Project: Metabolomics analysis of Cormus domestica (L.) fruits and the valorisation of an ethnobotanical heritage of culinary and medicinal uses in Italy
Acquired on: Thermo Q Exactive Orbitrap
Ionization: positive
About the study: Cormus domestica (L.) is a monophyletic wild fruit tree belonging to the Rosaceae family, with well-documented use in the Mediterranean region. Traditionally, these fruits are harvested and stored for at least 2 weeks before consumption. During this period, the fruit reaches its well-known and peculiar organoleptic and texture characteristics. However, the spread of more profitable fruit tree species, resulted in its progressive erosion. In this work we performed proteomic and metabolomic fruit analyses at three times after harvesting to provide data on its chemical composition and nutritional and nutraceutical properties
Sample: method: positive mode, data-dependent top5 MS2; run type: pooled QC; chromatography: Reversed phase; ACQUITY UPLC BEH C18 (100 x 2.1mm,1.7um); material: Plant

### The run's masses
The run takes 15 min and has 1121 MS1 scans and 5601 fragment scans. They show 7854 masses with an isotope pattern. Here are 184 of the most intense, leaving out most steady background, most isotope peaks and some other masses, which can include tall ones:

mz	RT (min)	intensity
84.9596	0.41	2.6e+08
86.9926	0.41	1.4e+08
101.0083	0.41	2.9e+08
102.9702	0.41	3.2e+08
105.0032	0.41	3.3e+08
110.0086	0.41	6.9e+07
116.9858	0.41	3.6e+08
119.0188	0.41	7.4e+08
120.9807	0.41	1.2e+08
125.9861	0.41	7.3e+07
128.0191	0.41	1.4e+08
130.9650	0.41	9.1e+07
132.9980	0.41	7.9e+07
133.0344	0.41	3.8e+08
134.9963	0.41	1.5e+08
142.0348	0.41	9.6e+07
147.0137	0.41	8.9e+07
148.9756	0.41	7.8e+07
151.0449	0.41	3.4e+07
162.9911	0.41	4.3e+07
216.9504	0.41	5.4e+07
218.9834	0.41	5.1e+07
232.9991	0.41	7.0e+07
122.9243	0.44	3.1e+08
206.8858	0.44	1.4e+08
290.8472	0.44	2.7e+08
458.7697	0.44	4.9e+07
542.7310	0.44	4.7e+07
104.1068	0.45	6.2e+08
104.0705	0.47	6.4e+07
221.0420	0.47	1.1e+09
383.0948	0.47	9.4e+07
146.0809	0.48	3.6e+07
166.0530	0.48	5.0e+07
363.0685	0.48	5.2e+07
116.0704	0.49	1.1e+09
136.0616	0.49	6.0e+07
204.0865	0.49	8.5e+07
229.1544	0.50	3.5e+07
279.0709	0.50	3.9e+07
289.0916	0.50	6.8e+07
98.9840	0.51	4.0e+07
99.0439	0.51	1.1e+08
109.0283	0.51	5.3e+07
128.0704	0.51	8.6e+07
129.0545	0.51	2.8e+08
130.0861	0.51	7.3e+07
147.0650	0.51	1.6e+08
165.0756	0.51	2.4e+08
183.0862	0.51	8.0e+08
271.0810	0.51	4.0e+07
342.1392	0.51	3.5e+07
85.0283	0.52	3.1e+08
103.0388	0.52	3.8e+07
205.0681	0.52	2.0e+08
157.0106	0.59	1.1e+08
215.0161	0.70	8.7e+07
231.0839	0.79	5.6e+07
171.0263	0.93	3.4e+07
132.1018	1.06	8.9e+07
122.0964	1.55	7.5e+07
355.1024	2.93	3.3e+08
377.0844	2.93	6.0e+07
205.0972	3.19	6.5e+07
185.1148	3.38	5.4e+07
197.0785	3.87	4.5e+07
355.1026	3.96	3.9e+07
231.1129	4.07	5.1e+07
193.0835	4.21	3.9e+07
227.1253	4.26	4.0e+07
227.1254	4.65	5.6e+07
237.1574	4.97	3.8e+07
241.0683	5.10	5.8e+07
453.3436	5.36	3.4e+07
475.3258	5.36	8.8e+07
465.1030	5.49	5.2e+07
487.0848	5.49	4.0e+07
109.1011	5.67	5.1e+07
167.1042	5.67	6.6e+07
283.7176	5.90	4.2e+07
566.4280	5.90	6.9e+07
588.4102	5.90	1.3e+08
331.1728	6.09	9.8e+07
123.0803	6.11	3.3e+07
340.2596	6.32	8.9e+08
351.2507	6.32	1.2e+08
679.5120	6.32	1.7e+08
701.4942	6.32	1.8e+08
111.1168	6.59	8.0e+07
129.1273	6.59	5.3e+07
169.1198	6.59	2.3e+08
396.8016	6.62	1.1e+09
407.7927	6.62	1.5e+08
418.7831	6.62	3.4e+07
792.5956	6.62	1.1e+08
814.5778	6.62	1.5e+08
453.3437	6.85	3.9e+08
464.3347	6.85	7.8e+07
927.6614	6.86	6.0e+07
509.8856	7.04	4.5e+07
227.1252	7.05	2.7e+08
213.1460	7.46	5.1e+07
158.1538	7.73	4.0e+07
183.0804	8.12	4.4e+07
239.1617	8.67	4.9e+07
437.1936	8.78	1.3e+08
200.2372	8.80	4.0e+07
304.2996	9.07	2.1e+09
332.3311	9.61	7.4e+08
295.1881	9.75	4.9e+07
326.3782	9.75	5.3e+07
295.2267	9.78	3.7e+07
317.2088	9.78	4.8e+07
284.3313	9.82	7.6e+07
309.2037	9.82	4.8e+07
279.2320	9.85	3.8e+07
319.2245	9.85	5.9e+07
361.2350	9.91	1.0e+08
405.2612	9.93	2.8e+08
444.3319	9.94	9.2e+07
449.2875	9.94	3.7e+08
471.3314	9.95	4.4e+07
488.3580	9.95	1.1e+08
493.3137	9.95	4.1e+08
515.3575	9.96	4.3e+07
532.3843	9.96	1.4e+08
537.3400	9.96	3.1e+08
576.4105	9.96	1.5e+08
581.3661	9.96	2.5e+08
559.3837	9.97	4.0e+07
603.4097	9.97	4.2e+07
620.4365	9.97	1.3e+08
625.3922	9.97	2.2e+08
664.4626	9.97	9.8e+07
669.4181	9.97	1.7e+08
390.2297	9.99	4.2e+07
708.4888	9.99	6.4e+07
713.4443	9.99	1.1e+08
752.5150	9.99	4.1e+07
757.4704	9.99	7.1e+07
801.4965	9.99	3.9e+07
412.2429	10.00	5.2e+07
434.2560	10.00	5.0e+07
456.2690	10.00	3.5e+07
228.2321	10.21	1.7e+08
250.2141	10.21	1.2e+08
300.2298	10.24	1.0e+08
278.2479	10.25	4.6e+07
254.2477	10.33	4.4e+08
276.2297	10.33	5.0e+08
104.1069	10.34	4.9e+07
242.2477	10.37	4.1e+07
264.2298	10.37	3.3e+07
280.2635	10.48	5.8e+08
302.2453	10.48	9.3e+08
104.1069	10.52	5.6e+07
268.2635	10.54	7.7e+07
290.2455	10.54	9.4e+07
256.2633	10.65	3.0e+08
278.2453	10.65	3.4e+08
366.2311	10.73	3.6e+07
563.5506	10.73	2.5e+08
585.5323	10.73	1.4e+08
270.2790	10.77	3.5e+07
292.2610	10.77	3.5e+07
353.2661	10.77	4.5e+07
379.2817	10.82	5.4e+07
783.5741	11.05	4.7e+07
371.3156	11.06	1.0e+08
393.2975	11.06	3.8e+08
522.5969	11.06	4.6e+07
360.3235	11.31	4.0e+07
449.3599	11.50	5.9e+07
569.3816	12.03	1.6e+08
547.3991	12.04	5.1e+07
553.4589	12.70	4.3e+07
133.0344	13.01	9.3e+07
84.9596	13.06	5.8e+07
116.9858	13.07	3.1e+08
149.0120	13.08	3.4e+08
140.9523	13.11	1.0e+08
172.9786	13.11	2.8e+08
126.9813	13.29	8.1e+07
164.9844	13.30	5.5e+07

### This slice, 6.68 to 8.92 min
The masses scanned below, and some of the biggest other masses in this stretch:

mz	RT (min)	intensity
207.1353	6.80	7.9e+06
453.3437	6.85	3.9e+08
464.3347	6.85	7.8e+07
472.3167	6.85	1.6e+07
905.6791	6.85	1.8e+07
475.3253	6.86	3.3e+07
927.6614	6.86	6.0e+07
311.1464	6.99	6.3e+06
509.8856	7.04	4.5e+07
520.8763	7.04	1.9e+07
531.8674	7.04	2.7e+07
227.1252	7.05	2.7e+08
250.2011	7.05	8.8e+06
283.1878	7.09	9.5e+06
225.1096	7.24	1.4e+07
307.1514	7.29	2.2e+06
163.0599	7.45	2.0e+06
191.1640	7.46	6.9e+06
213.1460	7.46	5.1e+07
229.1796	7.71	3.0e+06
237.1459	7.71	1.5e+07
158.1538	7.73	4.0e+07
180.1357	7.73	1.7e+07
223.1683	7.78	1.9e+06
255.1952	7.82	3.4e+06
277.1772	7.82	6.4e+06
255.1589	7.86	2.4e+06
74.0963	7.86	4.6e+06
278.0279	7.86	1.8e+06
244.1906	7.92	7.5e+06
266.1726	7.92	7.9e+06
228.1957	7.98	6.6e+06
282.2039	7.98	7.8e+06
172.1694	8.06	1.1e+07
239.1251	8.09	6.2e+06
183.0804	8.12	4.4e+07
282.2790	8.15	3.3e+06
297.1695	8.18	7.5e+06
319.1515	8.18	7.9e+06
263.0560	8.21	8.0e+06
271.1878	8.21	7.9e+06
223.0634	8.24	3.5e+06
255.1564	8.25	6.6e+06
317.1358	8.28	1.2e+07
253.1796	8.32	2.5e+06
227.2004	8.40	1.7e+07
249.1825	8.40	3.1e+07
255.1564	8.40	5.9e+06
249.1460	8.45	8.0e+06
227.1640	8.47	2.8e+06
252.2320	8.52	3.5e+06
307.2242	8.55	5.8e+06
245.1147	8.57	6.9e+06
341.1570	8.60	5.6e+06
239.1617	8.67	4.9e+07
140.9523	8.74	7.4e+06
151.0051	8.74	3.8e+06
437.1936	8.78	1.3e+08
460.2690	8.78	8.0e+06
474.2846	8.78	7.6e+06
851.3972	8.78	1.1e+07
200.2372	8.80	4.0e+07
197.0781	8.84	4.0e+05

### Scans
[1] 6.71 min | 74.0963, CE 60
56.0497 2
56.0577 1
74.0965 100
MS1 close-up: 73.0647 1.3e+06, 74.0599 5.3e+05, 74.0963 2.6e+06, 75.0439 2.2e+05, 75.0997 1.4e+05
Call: Ion formula C4H12N+; adduct and structure open. This scan alone may not settle the call.

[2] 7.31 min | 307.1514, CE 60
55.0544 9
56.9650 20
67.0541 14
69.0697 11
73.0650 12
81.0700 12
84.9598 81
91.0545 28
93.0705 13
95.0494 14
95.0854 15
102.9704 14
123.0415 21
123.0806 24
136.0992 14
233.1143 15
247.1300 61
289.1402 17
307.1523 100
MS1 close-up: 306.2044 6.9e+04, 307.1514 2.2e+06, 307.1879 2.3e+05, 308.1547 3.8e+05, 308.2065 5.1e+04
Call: Ion formula probably C15H24NaO5+. This scan alone may not settle the call. Confidence 0.70.
Peaks:
  55.0544 = C4H7+
  67.0541 = C5H7+
  69.0697 = C5H9+
  73.0650 = C4H9O+
  81.0700 = C6H9+
  91.0545 = C7H7+
  93.0705 = C7H9+
  95.0494 = C6H7O+
  95.0854 = C7H11+
  123.0415 = C5H8NaO2+
  123.0806 = C8H11O+
  233.1143 = C12H18NaO3+
  247.1300 = C13H20NaO3+
  307.1523 = C15H24NaO5+ precursor

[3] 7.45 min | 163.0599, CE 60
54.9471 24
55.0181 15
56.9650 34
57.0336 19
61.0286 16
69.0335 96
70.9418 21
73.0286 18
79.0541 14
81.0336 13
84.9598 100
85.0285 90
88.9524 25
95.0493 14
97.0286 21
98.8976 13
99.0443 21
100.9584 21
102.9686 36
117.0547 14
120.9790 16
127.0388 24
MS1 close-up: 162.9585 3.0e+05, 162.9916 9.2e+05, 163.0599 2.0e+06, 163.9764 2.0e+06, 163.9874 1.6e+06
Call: Ion formula C6H11O5+; adduct and structure open. Confidence 1.00. The spectrum may be mixed.
Peaks:
  55.0181 = C3H3O+
  57.0336 = C3H5O+
  61.0286 = C2H5O2+
  69.0335 = C4H5O+
  73.0286 = C3H5O2+
  81.0336 = C5H5O+
  85.0285 = C4H5O2+
  97.0286 = C5H5O2+
  99.0443 = C5H7O2+
  117.0547 = C5H9O3+
  127.0388 = C6H7O3+

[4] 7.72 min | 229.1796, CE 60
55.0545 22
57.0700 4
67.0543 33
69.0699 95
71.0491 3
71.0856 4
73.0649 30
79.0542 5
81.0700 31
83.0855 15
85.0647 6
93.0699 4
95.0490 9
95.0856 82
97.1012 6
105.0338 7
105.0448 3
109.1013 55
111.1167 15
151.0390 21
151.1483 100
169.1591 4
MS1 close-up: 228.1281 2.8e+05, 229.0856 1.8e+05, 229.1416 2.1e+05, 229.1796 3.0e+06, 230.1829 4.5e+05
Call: Ion C13H25O3+, likely [M+H]+ of C13H24O3; structure open. Confidence 0.76.
Peaks:
  55.0545 = C4H7+
  67.0543 = C5H7+
  69.0699 = C5H9+
  73.0649 = C4H9O+
  79.0542 = C6H7+
  81.0700 = C6H9+
  83.0855 = C6H11+
  85.0647 = C5H9O+
  93.0699 = C7H9+
  95.0490 = C6H7O+
  95.0856 = C7H11+
  97.1012 = C7H13+
  109.1013 = C8H13+
  111.1167 = C8H15+
  151.1483 = C11H19+
  169.1591 = C11H21O+

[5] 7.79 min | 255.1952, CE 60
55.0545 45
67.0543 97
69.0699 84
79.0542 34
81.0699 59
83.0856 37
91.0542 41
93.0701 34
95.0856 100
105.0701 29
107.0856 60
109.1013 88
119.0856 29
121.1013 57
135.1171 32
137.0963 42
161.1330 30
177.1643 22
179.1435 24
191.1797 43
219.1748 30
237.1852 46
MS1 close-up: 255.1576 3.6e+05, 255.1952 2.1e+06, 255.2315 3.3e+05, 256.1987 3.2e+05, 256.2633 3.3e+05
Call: Ion formula C15H27O3+; adduct and structure open. Confidence 1.00.
Peaks:
  55.0545 = C4H7+
  67.0543 = C5H7+
  69.0699 = C5H9+
  79.0542 = C6H7+
  81.0699 = C6H9+
  83.0856 = C6H11+
  91.0542 = C7H7+
  93.0701 = C7H9+
  95.0856 = C7H11+
  105.0701 = C8H9+
  107.0856 = C8H11+
  109.1013 = C8H13+
  119.0856 = C9H11+
  121.1013 = C9H13+
  135.1171 = C10H15+
  137.0963 = C9H13O+
  161.1330 = C12H17+
  177.1643 = C13H21+
  179.1435 = C12H19O+
  191.1797 = C14H23+
  219.1748 = C15H23O+
  237.1852 = C15H25O2+

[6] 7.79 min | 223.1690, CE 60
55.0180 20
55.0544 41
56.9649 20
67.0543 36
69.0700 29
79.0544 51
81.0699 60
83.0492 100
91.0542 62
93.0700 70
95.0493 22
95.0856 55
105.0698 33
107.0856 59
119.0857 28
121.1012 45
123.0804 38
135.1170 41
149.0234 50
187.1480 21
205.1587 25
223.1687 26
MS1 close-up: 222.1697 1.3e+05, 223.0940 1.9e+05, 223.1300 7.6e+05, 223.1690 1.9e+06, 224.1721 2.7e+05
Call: Ion formula C14H23O2+; adduct and structure open. Confidence 1.00.
Peaks:
  55.0180 = C3H3O+
  55.0544 = C4H7+
  67.0543 = C5H7+
  69.0700 = C5H9+
  79.0544 = C6H7+
  81.0699 = C6H9+
  83.0492 = C5H7O+
  91.0542 = C7H7+
  93.0700 = C7H9+
  95.0493 = C6H7O+
  95.0856 = C7H11+
  105.0698 = C8H9+
  107.0856 = C8H11+
  119.0857 = C9H11+
  121.1012 = C9H13+
  123.0804 = C8H11O+
  135.1170 = C10H15+
  187.1480 = C14H19+
  205.1587 = C14H21O+
  223.1687 = C14H23O2+ precursor

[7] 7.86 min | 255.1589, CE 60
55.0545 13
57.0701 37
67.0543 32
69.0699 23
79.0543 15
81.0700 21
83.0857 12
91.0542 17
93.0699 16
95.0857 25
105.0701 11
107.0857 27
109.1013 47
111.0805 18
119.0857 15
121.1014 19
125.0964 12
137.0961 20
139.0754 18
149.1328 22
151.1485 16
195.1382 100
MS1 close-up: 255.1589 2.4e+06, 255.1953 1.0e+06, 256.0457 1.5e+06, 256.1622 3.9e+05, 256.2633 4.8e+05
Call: Ion formula C14H23O4+; adduct and structure open. Confidence 0.99.
Peaks:
  55.0545 = C4H7+
  57.0701 = C4H9+
  67.0543 = C5H7+
  69.0699 = C5H9+
  79.0543 = C6H7+
  81.0700 = C6H9+
  83.0857 = C6H11+
  91.0542 = C7H7+
  93.0699 = C7H9+
  95.0857 = C7H11+
  105.0701 = C8H9+
  107.0857 = C8H11+
  109.1013 = C8H13+
  111.0805 = C7H11O+
  119.0857 = C9H11+
  121.1014 = C9H13+
  125.0964 = C8H13O+
  137.0961 = C9H13O+
  139.0754 = C8H11O2+
  149.1328 = C11H17+
  151.1485 = C11H19+
  195.1382 = C12H19O2+

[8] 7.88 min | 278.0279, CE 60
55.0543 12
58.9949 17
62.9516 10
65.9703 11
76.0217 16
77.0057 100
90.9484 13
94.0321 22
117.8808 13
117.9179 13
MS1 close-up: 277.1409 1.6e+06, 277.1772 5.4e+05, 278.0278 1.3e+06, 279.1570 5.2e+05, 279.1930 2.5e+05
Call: Ion C11H13NNaO2S2+, likely [M+Na]+ of C11H13NO2S2; structure open. This ion alone may not settle the call. Confidence 0.93.
Peaks:
  55.0543 = C4H7+
  58.9949 = C2H3S+
  76.0217 = C2H6NS+
  77.0057 = C2H5OS+
  94.0321 = C2H8NOS+

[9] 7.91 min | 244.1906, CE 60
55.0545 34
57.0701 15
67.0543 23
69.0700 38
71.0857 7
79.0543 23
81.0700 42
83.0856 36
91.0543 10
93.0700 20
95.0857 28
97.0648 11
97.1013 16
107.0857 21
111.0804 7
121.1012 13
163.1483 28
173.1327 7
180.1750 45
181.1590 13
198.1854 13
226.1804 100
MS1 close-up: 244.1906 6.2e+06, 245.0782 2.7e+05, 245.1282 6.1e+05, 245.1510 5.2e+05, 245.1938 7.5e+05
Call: Ion C13H26NO3+, likely [M+H]+ of C13H25NO3; structure open. Confidence 0.96. Likely class: Fatty Acyls.
Ranked candidates for C13H25NO3 [M+H]+:
  21% 13-amino-13-oxotridecanoic acid, NC(=O)CCCCCCCCCCCC(=O)O (in silico)
  79% not listed
Peaks:
  55.0545 = C4H7+
  57.0701 = C4H9+
  67.0543 = C5H7+
  69.0700 = C5H9+
  71.0857 = C5H11+
  79.0543 = C6H7+
  81.0700 = C6H9+
  83.0856 = C6H11+
  91.0543 = C7H7+
  93.0700 = C7H9+
  95.0857 = C7H11+
  97.0648 = C6H9O+
  97.1013 = C7H13+
  107.0857 = C8H11+
  111.0804 = C7H11O+
  121.1012 = C9H13+
  163.1483 = C12H19+
  173.1327 = C13H17+
  180.1750 = C12H22N+
  181.1590 = C12H21O+
  198.1854 = C12H24NO+
  226.1804 = C13H24NO2+

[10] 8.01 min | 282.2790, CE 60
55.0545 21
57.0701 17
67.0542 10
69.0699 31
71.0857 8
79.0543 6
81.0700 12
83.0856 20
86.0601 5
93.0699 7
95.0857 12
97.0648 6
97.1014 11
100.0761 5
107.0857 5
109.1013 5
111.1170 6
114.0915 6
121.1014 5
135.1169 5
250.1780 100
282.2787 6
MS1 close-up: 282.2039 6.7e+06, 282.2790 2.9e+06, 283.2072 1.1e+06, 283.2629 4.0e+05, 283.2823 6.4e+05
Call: Ion formula C18H36NO+; adduct and structure open. Confidence 0.98. Likely class: Fatty Acyls. The spectrum may be mixed.
Peaks:
  55.0545 = C4H7+
  57.0701 = C4H9+
  67.0542 = C5H7+
  69.0699 = C5H9+
  71.0857 = C5H11+
  79.0543 = C6H7+
  81.0700 = C6H9+
  83.0856 = C6H11+
  86.0601 = C4H8NO+
  93.0699 = C7H9+
  95.0857 = C7H11+
  97.0648 = C6H9O+
  97.1014 = C7H13+
  100.0761 = C5H10NO+
  107.0857 = C8H11+
  109.1013 = C8H13+
  111.1170 = C8H15+
  114.0915 = C6H12NO+
  121.1014 = C9H13+
  135.1169 = C10H15+
  282.2787 = C18H36NO+ precursor

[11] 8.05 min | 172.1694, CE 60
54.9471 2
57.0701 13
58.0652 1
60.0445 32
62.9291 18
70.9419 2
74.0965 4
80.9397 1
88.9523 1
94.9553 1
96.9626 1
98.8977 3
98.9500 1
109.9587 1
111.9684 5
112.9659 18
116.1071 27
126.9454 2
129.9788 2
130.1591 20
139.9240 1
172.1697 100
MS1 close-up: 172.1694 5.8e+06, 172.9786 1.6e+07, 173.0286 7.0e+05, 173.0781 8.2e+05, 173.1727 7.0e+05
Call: Ion C10H22NO+, likely [M+H]+ of C10H21NO; structure open. Confidence 0.99. Likely class: Carboxylic acids and derivatives.
Ranked candidates for C10H21NO [M+H]+:
  48% N,N-Dibutylacetamide, CCCCN(CCCC)C(C)=O
  52% not listed
Peaks:
  57.0701 = C4H9+
  60.0445 = C2H6NO+
  74.0965 = C4H12N+
  116.1071 = C6H14NO+
  130.1591 = C8H20N+
  172.1697 = C10H22NO+ precursor

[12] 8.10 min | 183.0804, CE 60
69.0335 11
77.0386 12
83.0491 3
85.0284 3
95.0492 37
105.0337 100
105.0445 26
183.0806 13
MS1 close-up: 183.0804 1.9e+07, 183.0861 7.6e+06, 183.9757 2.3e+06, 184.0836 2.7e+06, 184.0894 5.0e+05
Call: Ion formula C13H11O+; adduct and structure open. Confidence 1.00. Likely class: Benzene and substituted derivatives.
Peaks:
  69.0335 = C4H5O+
  77.0386 = C6H5+
  95.0492 = C6H7O+
  105.0337 = C7H5O+
  183.0806 = C13H11O+ precursor

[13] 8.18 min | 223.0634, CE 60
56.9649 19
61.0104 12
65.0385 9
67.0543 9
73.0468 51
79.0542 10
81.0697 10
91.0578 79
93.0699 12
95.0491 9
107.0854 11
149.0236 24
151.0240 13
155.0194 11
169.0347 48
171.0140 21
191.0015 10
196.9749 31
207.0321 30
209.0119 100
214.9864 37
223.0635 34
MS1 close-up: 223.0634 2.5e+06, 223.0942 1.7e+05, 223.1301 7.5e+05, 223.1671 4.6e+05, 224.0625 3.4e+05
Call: Mass differences fit C6H10O5 to 61.0104. Small ions: 107.0854 C8H11+, 95.0491 C6H7O+, 93.0699 C7H9+, 81.0697 C6H9+, 79.0542 C6H7+, 67.0543 C5H7+, 65.0385 C5H5+.

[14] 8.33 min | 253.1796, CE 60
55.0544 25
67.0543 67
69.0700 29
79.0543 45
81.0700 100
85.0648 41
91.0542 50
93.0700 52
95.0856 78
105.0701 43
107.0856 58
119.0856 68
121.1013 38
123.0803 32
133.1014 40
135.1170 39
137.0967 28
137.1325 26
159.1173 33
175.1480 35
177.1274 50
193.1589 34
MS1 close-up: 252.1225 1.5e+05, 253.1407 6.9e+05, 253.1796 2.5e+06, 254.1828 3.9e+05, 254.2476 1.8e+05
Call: Ion C15H25O3+, likely [M+H]+ of C15H24O3; structure open. Confidence 0.71.
Peaks:
  55.0544 = C4H7+
  67.0543 = C5H7+
  69.0700 = C5H9+
  79.0543 = C6H7+
  81.0700 = C6H9+
  85.0648 = C5H9O+
  91.0542 = C7H7+
  93.0700 = C7H9+
  95.0856 = C7H11+
  105.0701 = C8H9+
  107.0856 = C8H11+
  119.0856 = C9H11+
  121.1013 = C9H13+
  123.0803 = C8H11O+
  133.1014 = C10H13+
  135.1170 = C10H15+
  137.0967 = C9H13O+
  137.1325 = C10H17+
  159.1173 = C12H15+
  175.1480 = C13H19+
  177.1274 = C12H17O+
  193.1589 = C13H21O+

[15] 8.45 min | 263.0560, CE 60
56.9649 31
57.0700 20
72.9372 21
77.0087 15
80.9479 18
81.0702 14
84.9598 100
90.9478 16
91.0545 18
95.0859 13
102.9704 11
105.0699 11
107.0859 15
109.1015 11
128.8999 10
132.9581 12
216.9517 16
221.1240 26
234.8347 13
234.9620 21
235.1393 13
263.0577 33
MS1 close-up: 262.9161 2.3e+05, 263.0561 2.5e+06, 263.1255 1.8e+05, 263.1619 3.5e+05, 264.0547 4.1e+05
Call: Reads as inorganic or metal-containing ion. This scan alone may not settle the call. Confidence 0.78.

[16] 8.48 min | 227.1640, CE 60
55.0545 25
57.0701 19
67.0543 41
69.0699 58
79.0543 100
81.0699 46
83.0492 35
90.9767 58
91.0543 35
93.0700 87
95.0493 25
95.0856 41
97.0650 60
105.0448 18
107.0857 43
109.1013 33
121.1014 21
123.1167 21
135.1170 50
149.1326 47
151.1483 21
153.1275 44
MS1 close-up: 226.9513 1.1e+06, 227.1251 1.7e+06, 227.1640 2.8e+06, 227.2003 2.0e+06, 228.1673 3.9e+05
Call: Tentative: Methyl dihydrojasmonate, cis-(+)- (C13H22O3, [M+H]+), CCCCCC1C(=O)CCC1CC(=O)OC, or a close isomer.
Peaks:
  55.0545 = C4H7+
  57.0701 = C4H9+
  67.0543 = C5H7+
  69.0699 = C5H9+
  79.0543 = C6H7+
  81.0699 = C6H9+
  83.0492 = C5H7O+
  91.0543 = C7H7+
  93.0700 = C7H9+
  95.0493 = C6H7O+
  95.0856 = C7H11+
  97.0650 = C6H9O+
  107.0857 = C8H11+
  135.1170 = C10H15+
  149.1326 = C11H17+
  153.1275 = C10H17O+

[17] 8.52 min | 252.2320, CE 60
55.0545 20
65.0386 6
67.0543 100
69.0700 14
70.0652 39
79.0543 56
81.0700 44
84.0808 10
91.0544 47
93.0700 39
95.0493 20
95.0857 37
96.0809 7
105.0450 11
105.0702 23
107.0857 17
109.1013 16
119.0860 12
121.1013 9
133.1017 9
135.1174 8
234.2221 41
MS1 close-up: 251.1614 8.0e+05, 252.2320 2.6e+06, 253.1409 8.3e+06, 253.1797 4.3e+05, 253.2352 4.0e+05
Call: Ion C16H30NO+, likely [M+H]+ of C16H29NO; structure open. Confidence 0.86.
Peaks:
  55.0545 = C4H7+
  65.0386 = C5H5+
  67.0543 = C5H7+
  69.0700 = C5H9+
  70.0652 = C4H8N+
  79.0543 = C6H7+
  81.0700 = C6H9+
  84.0808 = C5H10N+
  91.0544 = C7H7+
  93.0700 = C7H9+
  95.0493 = C6H7O+
  95.0857 = C7H11+
  96.0809 = C6H10N+
  105.0702 = C8H9+
  107.0857 = C8H11+
  109.1013 = C8H13+
  119.0860 = C9H11+
  121.1013 = C9H13+
  133.1017 = C10H13+
  135.1174 = C10H15+
  234.2221 = C16H28N+

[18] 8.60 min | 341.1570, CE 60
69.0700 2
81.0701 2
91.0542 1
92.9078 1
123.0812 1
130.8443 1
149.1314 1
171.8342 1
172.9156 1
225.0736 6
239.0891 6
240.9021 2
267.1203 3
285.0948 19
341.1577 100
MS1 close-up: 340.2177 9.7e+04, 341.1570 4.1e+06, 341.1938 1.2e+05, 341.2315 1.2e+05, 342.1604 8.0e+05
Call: Ion C15H26NaO7+, likely [M+Na]+ of C15H26O7; structure open. Confidence 0.96.
Peaks:
  69.0700 = C5H9+
  81.0701 = C6H9+
  91.0542 = C7H7+
  123.0812 = C8H11O+
  225.0736 = C9H14NaO5+
  239.0891 = C10H16NaO5+
  267.1203 = C12H20NaO5+
  285.0948 = C11H18NaO7+
  341.1577 = C15H26NaO7+ precursor

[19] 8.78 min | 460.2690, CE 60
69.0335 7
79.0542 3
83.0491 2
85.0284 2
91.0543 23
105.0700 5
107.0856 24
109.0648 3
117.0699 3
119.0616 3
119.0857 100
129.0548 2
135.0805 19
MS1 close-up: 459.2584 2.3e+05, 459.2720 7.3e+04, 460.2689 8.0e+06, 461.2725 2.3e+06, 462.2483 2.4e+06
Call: Level 4: C26H38NO6+.
Peaks:
  69.0335 = C4H5O+
  91.0543 = C7H7+
  105.0700 = C8H9+
  107.0856 = C8H11+
  119.0857 = C9H11+
  135.0805 = C9H11O+

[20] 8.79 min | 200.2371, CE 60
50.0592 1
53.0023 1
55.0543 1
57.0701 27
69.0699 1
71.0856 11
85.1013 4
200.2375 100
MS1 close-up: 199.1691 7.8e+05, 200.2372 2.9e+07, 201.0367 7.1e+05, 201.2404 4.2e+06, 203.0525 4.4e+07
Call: Ion formula C13H30N+; adduct and structure open. Confidence 1.00. Likely class: Organonitrogen compounds.
Peaks:
  57.0701 = C4H9+
  71.0856 = C5H11+
  85.1013 = C6H13+
  200.2375 = C13H30N+ precursor

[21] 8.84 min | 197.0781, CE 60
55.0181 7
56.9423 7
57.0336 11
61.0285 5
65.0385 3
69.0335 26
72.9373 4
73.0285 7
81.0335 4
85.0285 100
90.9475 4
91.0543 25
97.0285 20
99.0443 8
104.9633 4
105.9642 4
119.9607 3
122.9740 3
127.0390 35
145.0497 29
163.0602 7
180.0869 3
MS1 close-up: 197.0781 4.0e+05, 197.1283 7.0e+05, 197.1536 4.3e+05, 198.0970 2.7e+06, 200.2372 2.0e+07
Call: Small ions: 145.0497 C6H9O4+, 127.0390 C6H7O3+, 99.0443 C5H7O2+, 85.0285 C4H5O2+, 73.0285 C3H5O2+, 69.0335 C4H5O+, 61.0285 C2H5O2+, 57.0336 C3H5O+, 55.0181 C3H3O+. Tentative formulas, best first: C8H14NaO4+ 0.11. The spectrum may be mixed.

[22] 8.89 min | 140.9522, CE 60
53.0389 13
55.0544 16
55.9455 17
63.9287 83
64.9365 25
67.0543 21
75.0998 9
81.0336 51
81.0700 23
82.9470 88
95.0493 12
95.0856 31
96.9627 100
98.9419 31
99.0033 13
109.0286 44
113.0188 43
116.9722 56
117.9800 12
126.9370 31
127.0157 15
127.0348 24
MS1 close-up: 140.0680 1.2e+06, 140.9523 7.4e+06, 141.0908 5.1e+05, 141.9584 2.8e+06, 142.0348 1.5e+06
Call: Reads as inorganic or metal-containing ion. This scan alone may not settle the call. Confidence 0.78.

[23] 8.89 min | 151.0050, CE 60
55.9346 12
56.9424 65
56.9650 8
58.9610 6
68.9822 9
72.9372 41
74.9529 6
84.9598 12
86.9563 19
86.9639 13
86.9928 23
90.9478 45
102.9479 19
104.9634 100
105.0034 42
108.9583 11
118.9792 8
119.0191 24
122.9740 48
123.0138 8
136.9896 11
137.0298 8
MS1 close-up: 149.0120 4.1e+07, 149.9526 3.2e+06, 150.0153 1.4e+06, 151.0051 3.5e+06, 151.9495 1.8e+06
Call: Reads as inorganic or metal-containing ion. Confidence 0.80.

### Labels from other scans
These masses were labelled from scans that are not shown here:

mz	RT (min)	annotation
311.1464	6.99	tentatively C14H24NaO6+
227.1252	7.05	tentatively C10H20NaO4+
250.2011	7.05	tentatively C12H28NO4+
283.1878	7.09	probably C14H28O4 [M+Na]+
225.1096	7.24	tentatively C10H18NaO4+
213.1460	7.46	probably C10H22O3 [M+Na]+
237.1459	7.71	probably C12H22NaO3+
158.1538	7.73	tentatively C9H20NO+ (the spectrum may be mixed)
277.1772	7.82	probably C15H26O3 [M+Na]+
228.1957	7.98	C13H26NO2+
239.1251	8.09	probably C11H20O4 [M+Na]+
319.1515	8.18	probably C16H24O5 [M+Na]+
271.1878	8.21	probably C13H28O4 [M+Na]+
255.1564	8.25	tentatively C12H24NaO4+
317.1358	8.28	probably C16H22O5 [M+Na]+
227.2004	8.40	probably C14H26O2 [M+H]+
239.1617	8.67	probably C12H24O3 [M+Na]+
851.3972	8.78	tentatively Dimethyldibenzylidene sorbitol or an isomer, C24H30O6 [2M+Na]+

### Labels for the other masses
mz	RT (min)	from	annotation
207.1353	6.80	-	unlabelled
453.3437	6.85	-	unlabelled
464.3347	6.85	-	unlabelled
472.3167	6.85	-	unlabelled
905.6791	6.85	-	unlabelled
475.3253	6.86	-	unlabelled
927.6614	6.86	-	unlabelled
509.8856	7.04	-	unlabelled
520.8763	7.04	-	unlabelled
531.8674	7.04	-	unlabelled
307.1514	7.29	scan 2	tentatively C15H24NaO5+
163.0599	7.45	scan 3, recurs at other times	C6H11O5+ (the spectrum may be mixed) (perhaps background, or a peak's tail)
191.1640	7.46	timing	probably [M+H]+ of the molecule that gives 213.1460 (C10H22O3)
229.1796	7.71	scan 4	probably C13H24O3 [M+H]+
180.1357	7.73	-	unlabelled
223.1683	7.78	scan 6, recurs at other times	C14H23O2+ (perhaps background, or a peak's tail)
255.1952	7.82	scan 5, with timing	probably [M+H]+ of the molecule that gives 277.1772 (C15H26O3)
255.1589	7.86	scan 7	C14H23O4+
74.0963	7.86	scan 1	probably C4H12N+
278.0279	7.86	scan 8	probably C11H13NO2S2 [M+Na]+
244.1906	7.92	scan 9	probably C13H25NO3 [M+H]+
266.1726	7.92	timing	probably [M+Na]+ of the molecule that gives 244.1906 (C13H25NO3)
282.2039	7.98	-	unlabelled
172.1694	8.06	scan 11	probably C10H21NO [M+H]+
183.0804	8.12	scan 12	C13H11O+
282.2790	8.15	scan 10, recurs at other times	C18H36NO+ (the spectrum may be mixed) (perhaps background, or a peak's tail)
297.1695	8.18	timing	probably [M+H]+ of the molecule that gives 319.1515 (C16H24O5)
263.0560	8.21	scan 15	probably an inorganic or metal-containing ion
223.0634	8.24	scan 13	unlabelled
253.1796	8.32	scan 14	probably C15H24O3 [M+H]+
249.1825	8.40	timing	probably [M+Na]+ of the molecule that gives 227.2004 (C14H26O2)
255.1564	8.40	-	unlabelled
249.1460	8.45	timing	probably [M+Na]+ of the molecule that gives 227.1640 (tentatively Methyl dihydrojasmonate, cis-(+)- or an isomer)
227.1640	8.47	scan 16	tentatively Methyl dihydrojasmonate, cis-(+)- or an isomer, C13H22O3 [M+H]+
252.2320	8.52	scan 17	probably C16H29NO [M+H]+
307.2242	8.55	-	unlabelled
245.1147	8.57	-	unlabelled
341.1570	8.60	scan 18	probably C15H26O7 [M+Na]+
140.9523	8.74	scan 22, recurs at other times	probably an inorganic or metal-containing ion (perhaps background, or a peak's tail)
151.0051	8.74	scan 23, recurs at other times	probably an inorganic or metal-containing ion (perhaps background, or a peak's tail)
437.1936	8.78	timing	probably [M+Na]+ of the molecule that gives 851.3972 (tentatively Dimethyldibenzylidene sorbitol or an isomer)
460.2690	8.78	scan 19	C26H38NO6+
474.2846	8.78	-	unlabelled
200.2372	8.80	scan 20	C13H30N+
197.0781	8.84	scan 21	unlabelled

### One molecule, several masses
- At 7.46 min, 2 masses probably come from one molecule, C10H22O3: 213.1460 [M+Na]+ and 191.1640 [M+H]+.
- At 7.82 min, 2 masses probably come from one molecule, C15H26O3: 277.1772 [M+Na]+ and 255.1952 [M+H]+.
- At 7.92 min, 2 masses probably come from one molecule, C13H25NO3: 244.1906 [M+H]+ and 266.1726 [M+Na]+.
- At 8.18 min, 2 masses probably come from one molecule, C16H24O5: 319.1515 [M+Na]+ and 297.1695 [M+H]+.
- At 8.40 min, 2 masses probably come from one molecule, C14H26O2: 227.2004 [M+H]+ and 249.1825 [M+Na]+.
- At 8.47 min, 2 masses probably come from one molecule, tentatively Methyl dihydrojasmonate, cis-(+)- or an isomer (C13H22O3): 227.1640 [M+H]+ and 249.1460 [M+Na]+.
- At 8.78 min, 2 masses probably come from one molecule, tentatively Dimethyldibenzylidene sorbitol or an isomer (C24H30O6): 851.3972 [2M+Na]+ and 437.1936 [M+Na]+.